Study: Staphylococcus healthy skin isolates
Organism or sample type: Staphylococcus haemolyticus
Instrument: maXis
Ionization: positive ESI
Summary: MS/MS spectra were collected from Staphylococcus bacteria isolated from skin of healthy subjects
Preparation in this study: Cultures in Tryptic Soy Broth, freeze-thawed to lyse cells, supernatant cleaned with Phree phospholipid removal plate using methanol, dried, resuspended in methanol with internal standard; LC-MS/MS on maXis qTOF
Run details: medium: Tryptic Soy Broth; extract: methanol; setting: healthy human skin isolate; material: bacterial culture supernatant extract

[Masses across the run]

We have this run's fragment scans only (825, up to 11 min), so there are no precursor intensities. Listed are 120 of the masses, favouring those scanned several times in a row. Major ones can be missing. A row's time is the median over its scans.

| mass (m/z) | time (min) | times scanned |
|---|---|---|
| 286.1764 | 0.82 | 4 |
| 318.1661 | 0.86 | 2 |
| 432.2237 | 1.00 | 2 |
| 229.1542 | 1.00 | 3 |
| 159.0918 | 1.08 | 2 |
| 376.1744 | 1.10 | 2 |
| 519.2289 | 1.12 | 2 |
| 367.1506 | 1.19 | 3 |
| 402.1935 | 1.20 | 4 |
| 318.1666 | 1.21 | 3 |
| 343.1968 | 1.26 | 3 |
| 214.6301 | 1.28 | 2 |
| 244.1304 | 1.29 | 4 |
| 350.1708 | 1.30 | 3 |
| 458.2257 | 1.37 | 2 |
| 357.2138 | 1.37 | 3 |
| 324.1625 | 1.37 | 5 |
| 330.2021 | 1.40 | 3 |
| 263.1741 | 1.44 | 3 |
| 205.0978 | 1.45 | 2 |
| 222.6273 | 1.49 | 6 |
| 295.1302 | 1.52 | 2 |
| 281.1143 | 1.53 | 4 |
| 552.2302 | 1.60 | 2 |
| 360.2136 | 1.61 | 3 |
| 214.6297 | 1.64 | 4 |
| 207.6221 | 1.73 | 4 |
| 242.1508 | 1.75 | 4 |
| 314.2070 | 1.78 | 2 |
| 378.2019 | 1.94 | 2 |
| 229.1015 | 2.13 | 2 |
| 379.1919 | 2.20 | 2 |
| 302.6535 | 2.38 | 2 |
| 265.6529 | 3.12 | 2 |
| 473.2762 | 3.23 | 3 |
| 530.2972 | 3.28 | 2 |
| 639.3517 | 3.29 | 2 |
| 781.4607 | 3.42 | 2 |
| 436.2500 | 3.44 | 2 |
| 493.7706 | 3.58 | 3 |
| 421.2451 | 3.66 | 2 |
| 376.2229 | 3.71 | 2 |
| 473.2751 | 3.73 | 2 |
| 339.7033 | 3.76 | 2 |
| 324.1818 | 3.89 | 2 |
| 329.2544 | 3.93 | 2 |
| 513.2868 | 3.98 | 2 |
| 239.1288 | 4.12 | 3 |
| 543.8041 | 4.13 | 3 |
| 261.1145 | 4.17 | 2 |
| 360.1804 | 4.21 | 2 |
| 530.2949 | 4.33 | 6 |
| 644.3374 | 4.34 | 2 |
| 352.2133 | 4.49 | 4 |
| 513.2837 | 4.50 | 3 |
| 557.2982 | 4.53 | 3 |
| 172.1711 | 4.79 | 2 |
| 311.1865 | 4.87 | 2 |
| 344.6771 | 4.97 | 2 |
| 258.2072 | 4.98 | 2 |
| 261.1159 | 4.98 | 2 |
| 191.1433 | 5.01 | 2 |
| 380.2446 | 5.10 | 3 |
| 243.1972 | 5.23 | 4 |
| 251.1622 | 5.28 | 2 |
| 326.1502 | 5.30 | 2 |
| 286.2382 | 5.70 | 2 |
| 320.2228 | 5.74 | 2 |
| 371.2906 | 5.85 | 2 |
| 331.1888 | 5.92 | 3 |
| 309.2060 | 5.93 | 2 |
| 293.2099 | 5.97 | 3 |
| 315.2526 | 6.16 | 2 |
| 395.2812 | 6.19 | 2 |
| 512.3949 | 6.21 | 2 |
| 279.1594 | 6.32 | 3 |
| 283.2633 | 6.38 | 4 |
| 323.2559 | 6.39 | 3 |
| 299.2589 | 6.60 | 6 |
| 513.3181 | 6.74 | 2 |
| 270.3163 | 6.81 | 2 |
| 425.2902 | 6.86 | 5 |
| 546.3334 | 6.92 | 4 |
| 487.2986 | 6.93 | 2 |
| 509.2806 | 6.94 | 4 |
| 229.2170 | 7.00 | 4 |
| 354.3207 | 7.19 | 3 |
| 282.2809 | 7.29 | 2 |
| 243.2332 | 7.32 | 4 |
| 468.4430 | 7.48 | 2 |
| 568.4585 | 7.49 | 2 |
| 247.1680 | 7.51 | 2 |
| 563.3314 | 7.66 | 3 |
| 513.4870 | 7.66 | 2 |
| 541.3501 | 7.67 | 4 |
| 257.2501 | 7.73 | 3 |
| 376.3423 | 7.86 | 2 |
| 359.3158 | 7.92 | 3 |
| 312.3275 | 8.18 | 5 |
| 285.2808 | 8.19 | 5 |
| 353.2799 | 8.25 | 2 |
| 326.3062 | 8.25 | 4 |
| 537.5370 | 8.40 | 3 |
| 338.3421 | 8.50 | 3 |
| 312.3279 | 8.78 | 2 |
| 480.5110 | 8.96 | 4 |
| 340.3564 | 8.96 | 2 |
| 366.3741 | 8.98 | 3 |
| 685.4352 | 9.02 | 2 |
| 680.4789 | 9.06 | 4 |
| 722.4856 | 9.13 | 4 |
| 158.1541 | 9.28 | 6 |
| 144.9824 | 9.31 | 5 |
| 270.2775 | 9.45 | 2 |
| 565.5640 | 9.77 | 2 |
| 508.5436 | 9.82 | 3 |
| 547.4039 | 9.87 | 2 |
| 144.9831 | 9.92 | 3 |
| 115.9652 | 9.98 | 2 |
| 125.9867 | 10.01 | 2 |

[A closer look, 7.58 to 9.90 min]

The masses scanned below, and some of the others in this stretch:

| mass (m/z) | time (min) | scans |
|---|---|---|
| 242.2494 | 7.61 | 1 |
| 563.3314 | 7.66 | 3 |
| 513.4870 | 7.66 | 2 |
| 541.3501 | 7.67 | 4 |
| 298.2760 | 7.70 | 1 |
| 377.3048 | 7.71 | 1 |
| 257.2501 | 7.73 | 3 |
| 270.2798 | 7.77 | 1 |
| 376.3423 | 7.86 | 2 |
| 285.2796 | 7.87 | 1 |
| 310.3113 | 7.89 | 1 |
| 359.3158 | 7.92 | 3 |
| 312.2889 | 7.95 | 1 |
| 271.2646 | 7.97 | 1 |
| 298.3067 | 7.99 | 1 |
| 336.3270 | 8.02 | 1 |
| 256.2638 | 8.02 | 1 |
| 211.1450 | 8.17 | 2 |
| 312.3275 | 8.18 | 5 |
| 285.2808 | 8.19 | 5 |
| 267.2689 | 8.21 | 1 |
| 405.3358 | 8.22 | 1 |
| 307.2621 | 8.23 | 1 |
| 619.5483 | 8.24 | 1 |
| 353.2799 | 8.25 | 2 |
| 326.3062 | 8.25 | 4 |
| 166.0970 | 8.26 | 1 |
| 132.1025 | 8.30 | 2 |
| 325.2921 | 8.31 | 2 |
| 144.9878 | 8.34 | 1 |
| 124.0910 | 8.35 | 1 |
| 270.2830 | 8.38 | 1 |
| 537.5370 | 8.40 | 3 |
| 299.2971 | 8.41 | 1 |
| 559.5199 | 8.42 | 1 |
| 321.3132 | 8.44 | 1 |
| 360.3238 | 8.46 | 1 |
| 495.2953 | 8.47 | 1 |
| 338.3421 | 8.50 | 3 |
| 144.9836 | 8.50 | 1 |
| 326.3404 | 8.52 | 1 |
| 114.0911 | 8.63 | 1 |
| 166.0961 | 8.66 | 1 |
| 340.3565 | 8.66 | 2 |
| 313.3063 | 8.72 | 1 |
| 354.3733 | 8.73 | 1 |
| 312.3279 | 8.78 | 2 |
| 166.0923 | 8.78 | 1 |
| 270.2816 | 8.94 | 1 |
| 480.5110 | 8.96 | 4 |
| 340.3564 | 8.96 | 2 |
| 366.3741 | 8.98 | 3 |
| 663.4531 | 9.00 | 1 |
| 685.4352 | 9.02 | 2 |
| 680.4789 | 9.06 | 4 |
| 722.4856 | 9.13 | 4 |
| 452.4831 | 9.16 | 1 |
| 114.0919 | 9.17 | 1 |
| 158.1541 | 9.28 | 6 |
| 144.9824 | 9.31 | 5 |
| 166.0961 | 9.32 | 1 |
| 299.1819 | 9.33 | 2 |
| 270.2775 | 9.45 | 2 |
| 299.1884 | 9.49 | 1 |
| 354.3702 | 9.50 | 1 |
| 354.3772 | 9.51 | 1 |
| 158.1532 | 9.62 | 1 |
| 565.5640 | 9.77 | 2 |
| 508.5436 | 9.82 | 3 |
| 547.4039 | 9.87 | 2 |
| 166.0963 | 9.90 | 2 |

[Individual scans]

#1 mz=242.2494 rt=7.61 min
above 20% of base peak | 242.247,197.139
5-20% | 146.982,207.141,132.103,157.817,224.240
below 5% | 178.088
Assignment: Ion formula probably C15H32NO+. A better scan would help confirm this.

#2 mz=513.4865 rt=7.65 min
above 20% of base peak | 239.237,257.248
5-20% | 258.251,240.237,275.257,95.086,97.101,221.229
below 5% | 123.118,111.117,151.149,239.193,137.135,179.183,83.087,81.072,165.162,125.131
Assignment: The ion is C32H65O4+.
Peak assignments:
95.086 C7H11+
97.101 C7H13+
111.117 C8H15+
123.118 C9H15+
151.149 C11H19+
239.237 C16H31O+
257.248 C16H33O2+
275.257 C16H35O3+

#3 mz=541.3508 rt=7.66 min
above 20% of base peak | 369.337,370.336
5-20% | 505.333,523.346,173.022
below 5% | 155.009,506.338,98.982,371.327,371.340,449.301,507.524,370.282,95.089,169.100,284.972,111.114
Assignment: Tentatively the lipid LPG 20:0 (C26H53O9P, [M+H]+).
Peak assignments:
155.009 C3H8O5P+
369.337 C23H45O3+

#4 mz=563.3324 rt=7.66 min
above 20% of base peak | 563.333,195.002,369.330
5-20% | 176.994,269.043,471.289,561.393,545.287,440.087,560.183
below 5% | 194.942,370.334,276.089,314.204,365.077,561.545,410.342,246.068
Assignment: Appears at about the same time as scan 3, and the two masses fit one molecule, C26H53O9P, as [M+H]+ there and [M+Na]+ here. Probably LPG 20:0, C26H53O9P, as [M+Na]+. This ion alone may not settle the call.
Peak assignments:
195.002 C3H9NaO6P+
563.333 C26H53NaO9P+ (precursor)

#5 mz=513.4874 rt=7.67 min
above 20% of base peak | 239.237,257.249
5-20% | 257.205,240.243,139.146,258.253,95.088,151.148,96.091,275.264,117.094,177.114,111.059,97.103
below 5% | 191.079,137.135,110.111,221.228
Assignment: The ion is C32H65O4+.
Peak assignments:
151.148 C11H19+
221.228 C16H29+
239.237 C16H31O+
257.249 C16H33O2+

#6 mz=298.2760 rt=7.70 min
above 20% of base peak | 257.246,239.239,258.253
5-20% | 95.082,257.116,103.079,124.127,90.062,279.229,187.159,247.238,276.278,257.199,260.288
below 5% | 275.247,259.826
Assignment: The ion is C18H36NO2+. A better scan would help confirm this.
Peak assignments:
239.239 C16H31O+ loss of C2H5NO
257.246 C16H33O2+ loss of C2H3N

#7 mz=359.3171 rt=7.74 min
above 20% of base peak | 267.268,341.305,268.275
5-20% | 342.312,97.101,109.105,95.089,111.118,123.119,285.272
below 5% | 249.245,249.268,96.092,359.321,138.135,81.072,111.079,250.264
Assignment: Probably MG 18:0, C21H42O4, as [M+H]+.
Peak assignments:
97.101 C7H13+
111.118 C8H15+
267.268 C18H35O+ loss of C3H8O3
341.305 C21H41O3+ loss of H2O

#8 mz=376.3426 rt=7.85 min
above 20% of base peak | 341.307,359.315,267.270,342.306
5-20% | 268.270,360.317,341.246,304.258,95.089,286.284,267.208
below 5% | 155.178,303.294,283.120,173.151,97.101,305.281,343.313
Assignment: Elutes with scan 7, and the two masses fit one molecule, C21H42O4, as [M+H]+ there and [M+NH4]+ here. Probably MG 18:0, C21H42O4, as [M+NH4]+.
Peak assignments:
155.178 C11H23+
267.270 C18H35O+
341.307 C21H41O3+ loss of H2O + NH3
359.315 C21H43O4+ loss of NH3

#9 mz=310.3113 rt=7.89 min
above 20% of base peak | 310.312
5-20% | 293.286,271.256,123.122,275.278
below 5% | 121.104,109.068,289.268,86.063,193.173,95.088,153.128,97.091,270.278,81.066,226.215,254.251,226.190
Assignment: Ion formula probably C20H40NO+.

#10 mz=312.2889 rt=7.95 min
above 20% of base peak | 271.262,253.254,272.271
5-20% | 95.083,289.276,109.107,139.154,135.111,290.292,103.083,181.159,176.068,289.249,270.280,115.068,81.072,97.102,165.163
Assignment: Ion formula probably C19H38NO2+.
Peak assignments:
81.072 C6H9+
97.102 C7H13+
165.163 C12H21+
181.159 C12H21O+
253.254 C17H33O+ loss of C2H5NO
270.280 C17H36NO+ loss of C2H2O
271.262 C17H35O2+ loss of C2H3N

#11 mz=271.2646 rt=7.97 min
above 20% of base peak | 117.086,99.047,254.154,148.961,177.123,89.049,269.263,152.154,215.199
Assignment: Ion formula probably C17H35O2+. A better scan would help confirm this.

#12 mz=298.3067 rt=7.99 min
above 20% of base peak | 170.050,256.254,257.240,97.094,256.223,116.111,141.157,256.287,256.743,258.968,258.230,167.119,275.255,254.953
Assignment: Ion formula probably C19H40NO+. A better scan would help confirm this.

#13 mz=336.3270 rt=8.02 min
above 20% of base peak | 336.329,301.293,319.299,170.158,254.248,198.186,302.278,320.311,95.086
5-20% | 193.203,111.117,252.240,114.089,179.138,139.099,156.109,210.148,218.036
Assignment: Ion formula probably C22H42NO+. A better scan would help confirm this.

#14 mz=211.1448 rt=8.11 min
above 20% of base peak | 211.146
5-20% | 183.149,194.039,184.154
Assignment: Ion formula probably C11H19N2O2+.

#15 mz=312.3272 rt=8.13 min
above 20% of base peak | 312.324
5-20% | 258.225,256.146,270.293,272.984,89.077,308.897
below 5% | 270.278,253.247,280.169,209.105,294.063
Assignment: Ion formula probably C20H42NO+. A better scan would help confirm this.

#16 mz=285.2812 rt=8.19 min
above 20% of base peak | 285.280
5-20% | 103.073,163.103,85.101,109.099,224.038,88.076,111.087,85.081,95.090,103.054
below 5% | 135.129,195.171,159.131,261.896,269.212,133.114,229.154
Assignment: Ion formula probably C18H37O2+. A better scan would help confirm this.

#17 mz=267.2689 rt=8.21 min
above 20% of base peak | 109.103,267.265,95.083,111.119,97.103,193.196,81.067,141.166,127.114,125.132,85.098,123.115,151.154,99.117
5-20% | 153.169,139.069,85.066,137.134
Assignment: Ion C18H35O+, likely [M+H]+ of C18H34O; structure open. Some main peaks are unassigned, so the spectrum may be mixed.

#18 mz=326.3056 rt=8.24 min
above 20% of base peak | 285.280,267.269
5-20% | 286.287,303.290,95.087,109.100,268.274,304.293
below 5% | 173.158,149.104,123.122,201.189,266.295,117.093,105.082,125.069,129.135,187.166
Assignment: The ion is C20H40NO2+.
Peak assignments:
95.087 C7H11+
109.100 C8H13+
267.269 C18H35O+ loss of C2H5NO
285.280 C18H37O2+ loss of C2H3N

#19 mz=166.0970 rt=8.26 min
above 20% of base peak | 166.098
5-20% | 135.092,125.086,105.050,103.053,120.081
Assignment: The ion is C8H12N3O+. A better scan would help confirm this.

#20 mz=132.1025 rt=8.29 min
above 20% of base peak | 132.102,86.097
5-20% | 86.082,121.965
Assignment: Ion C6H14NO2+, likely [M+H]+ of C6H13NO2; structure open.
Ranked candidates for C6H13NO2 [M+H]+:
Isoleucine, CCC(C)C(N)C(=O)O, p=30%
Leucine, CC(C)CC(N)C(=O)O, p=5%
none of these, p=65%
Peak assignments:
86.097 C5H12N+ loss of CH2O2
132.102 C6H14NO2+ (precursor)

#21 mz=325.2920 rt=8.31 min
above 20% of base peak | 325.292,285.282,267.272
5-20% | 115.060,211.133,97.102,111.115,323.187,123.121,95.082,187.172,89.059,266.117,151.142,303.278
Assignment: Low-mass fragments fit 111.115 C8H15+, 97.102 C7H13+, 89.059 C4H9O2+. No formula scored well. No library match.

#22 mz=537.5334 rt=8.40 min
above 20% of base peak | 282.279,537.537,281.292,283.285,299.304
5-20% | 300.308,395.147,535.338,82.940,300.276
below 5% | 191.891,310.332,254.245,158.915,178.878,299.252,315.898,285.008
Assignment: Tentatively N-[2-(hexadecanoylamino)ethyl]hexadecanamide, CCCCCCCCCCCCCCCC(=O)NCCNC(=O)CCCCCCCCCCCCCCC or a related isomer (C34H68N2O2, [M+H]+). Likely class: Fatty Acyls.
Peak assignments:
281.292 C18H37N2+
282.279 C18H36NO+
299.304 C18H39N2O+
537.537 C34H69N2O2+ (precursor)

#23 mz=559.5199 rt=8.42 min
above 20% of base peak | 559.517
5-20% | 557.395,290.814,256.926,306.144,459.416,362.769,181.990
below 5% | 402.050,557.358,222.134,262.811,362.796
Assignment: Comes out with scan 22, and together they fit one molecule, C34H68N2O2, as [M+H]+ there and [M+Na]+ here. The ion is then C34H68N2NaO2+.

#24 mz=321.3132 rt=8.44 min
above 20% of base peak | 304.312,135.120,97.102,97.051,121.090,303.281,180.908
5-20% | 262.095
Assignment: Ion formula probably C22H41O+. A better scan would help confirm this.

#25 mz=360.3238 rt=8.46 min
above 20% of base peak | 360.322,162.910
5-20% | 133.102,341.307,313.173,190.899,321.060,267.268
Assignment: The ion is C22H43NNaO+. This ion alone may not settle the call.

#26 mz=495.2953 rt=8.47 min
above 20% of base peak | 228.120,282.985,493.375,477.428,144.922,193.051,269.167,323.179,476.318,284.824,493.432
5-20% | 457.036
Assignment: Ion formula probably C29H45NaO3P+. This ion alone may not settle the call.

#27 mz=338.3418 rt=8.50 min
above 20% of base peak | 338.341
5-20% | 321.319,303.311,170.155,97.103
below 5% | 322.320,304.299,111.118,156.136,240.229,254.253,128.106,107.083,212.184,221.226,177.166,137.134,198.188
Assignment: The ion is C22H44NO+.

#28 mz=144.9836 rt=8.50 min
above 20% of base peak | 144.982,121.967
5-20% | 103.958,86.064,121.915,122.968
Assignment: The ion is C5H2N2NaS+. A better scan would help confirm this.

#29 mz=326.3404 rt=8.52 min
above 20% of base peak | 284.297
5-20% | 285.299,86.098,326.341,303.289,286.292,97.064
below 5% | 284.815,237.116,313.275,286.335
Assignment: Ion formula probably C21H44NO+.
Ranked candidates for C21H43NO [M+H]+:
N-propan-2-yloctadecanamide, CCCCCCCCCCCCCCCCCC(=O)NC(C)C, p=14%
none of these, p=86%
Peak assignments:
86.098 C5H12N+
97.064 C6H9O+
284.297 C18H38NO+ loss of C3H6
326.341 C21H44NO+ (precursor)

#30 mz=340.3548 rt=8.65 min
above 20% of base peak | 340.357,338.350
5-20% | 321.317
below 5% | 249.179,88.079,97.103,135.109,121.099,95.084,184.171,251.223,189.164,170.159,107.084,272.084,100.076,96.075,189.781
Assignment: Ion formula probably C22H46NO+. A better scan would help confirm this.

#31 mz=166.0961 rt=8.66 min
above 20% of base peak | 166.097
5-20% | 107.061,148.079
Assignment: Ion C8H12N3O+, likely [M+H]+ of C8H11N3O; structure open. A better scan would help confirm this.
Peak assignments:
107.061 C6H7N2+ loss of C2H5NO
166.097 C8H12N3O+ (precursor)

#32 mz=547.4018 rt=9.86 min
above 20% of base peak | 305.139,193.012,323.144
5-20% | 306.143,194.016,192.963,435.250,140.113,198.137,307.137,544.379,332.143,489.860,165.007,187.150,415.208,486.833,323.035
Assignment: Ion C33H55O6+, likely [M+H]+ of C33H54O6; structure open.
Ranked candidates for C33H54O6 [M+H]+:
Tris(2-ethylhexyl)trimellitate, CCCCC(CC)COC(=O)c1ccc(C(=O)OCC(CC)CCCC)c(C(=O)OCC(CC)CCCC)c1, p=32%
trioctyl benzene-1,2,4-tricarboxylate, CCCCCCCCOC(=O)c1ccc(C(=O)OCCCCCCCC)c(C(=O)OCCCCCCCC)c1, p=19%
CCCCCC(C)COC(=O)c1ccc(C(=O)OCCC(C)CCCC)c(C(=O)OCCCCC(C)CC)c1, p=7%
tris(2-methylheptyl) benzene-1,2,4-tricarboxylate, CCCCCC(C)COC(=O)c1ccc(C(=O)OCC(C)CCCCC)c(C(=O)OCC(C)CCCCC)c1, p=3%
none of these, p=39%
Peak assignments:
193.012 C9H5O5+
305.139 C17H21O5+

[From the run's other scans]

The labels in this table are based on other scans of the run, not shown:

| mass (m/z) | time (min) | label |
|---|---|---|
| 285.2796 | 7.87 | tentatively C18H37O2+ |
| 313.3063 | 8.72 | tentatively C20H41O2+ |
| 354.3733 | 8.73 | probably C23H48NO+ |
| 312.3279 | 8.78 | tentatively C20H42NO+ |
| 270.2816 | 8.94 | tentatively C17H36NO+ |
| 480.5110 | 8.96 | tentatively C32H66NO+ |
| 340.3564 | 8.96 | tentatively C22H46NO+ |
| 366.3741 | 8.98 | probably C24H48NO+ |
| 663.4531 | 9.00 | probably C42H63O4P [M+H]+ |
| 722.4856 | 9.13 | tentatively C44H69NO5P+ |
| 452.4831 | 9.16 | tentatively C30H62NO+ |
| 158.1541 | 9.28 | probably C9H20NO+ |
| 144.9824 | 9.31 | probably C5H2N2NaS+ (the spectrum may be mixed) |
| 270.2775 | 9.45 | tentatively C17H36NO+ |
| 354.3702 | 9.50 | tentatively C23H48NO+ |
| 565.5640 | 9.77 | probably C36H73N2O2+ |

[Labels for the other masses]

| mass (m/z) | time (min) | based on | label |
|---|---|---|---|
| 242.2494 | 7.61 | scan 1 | tentatively C15H32NO+ |
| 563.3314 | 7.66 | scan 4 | likely LPG 20:0, C26H53O9P [M+Na]+ |
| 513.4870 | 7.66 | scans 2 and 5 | C32H65O4+ |
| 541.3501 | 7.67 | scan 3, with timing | probably [M+H]+ of the molecule that gives 563.3314 (likely LPG 20:0) |
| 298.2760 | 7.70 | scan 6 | probably C18H36NO2+ |
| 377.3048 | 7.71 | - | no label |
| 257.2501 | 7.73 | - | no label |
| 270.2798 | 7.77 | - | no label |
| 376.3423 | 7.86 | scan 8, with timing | probably [M+NH4]+ of the molecule that gives 359.3158 (likely MG 18:0) |
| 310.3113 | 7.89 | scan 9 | tentatively C20H40NO+ |
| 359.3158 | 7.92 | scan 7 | likely MG 18:0, C21H42O4 [M+H]+ |
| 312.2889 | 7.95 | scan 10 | tentatively C19H38NO2+ |
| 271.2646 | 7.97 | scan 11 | tentatively C17H35O2+ |
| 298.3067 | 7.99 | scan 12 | tentatively C19H40NO+ |
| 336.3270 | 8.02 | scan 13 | tentatively C22H42NO+ |
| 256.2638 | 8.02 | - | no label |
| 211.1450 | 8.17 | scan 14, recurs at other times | tentatively C11H19N2O2+ (perhaps background, or a peak's tail) |
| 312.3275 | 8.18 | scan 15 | tentatively C20H42NO+ |
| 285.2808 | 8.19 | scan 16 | tentatively C18H37O2+ |
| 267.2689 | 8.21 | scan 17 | probably C18H34O [M+H]+ (the spectrum may be mixed) |
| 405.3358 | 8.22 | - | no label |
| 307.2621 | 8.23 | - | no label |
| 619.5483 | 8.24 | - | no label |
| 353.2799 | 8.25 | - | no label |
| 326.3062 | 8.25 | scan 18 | C20H40NO2+ |
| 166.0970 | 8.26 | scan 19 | probably C8H12N3O+ |
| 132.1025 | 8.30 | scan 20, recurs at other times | probably C6H13NO2 [M+H]+ (perhaps background, or a peak's tail) |
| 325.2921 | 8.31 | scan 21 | no label |
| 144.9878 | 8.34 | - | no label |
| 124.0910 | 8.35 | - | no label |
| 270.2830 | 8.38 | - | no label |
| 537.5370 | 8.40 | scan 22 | tentatively N-[2-(hexadecanoylamino)ethyl]hexadecanamide or an isomer, C34H68N2O2 [M+H]+, usually a lab contaminant |
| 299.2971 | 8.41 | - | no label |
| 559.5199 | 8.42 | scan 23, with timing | probably [M+Na]+ of the molecule that gives 537.5370 (tentatively N-[2-(hexadecanoylamino)ethyl]hexadecanamide or an isomer), usually a lab contaminant |
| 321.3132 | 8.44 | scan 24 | tentatively C22H41O+ |
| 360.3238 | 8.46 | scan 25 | probably C22H43NNaO+ |
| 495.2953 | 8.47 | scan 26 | tentatively C29H45NaO3P+ |
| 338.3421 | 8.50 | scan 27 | probably C22H44NO+ |
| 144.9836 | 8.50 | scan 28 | probably C5H2N2NaS+ |
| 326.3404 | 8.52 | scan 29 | tentatively C21H44NO+ |
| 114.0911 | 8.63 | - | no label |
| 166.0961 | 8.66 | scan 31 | probably C8H11N3O [M+H]+ |
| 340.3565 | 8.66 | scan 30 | tentatively C22H46NO+ |
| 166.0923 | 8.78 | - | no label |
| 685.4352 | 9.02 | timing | probably [M+Na]+ of the molecule that gives 663.4531 (C42H63O4P) |
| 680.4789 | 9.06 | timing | probably [M+NH4]+ of the molecule that gives 663.4531 (C42H63O4P) |
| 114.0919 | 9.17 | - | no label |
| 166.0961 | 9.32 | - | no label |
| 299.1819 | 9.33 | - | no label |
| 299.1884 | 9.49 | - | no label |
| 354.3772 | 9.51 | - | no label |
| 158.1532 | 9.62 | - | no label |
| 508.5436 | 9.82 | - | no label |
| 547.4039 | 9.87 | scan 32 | probably C33H54O6 [M+H]+ |
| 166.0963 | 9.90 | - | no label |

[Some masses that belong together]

- At 7.66 min, 2 masses probably come from one molecule, likely LPG 20:0 (C26H53O9P): 563.3314 [M+Na]+ and 541.3501 [M+H]+.
- At 7.92 min, 2 masses probably come from one molecule, likely MG 18:0 (C21H42O4): 359.3158 [M+H]+ and 376.3423 [M+NH4]+.
- At 8.40 min, 2 masses probably come from one molecule, tentatively N-[2-(hexadecanoylamino)ethyl]hexadecanamide or an isomer (C34H68N2O2), usually a lab contaminant: 537.5370 [M+H]+ and 559.5199 [M+Na]+.
- At 9.00 min, 3 masses probably come from one molecule, C42H63O4P: 663.4531 [M+H]+, 685.4352 [M+Na]+ and 680.4789 [M+NH4]+.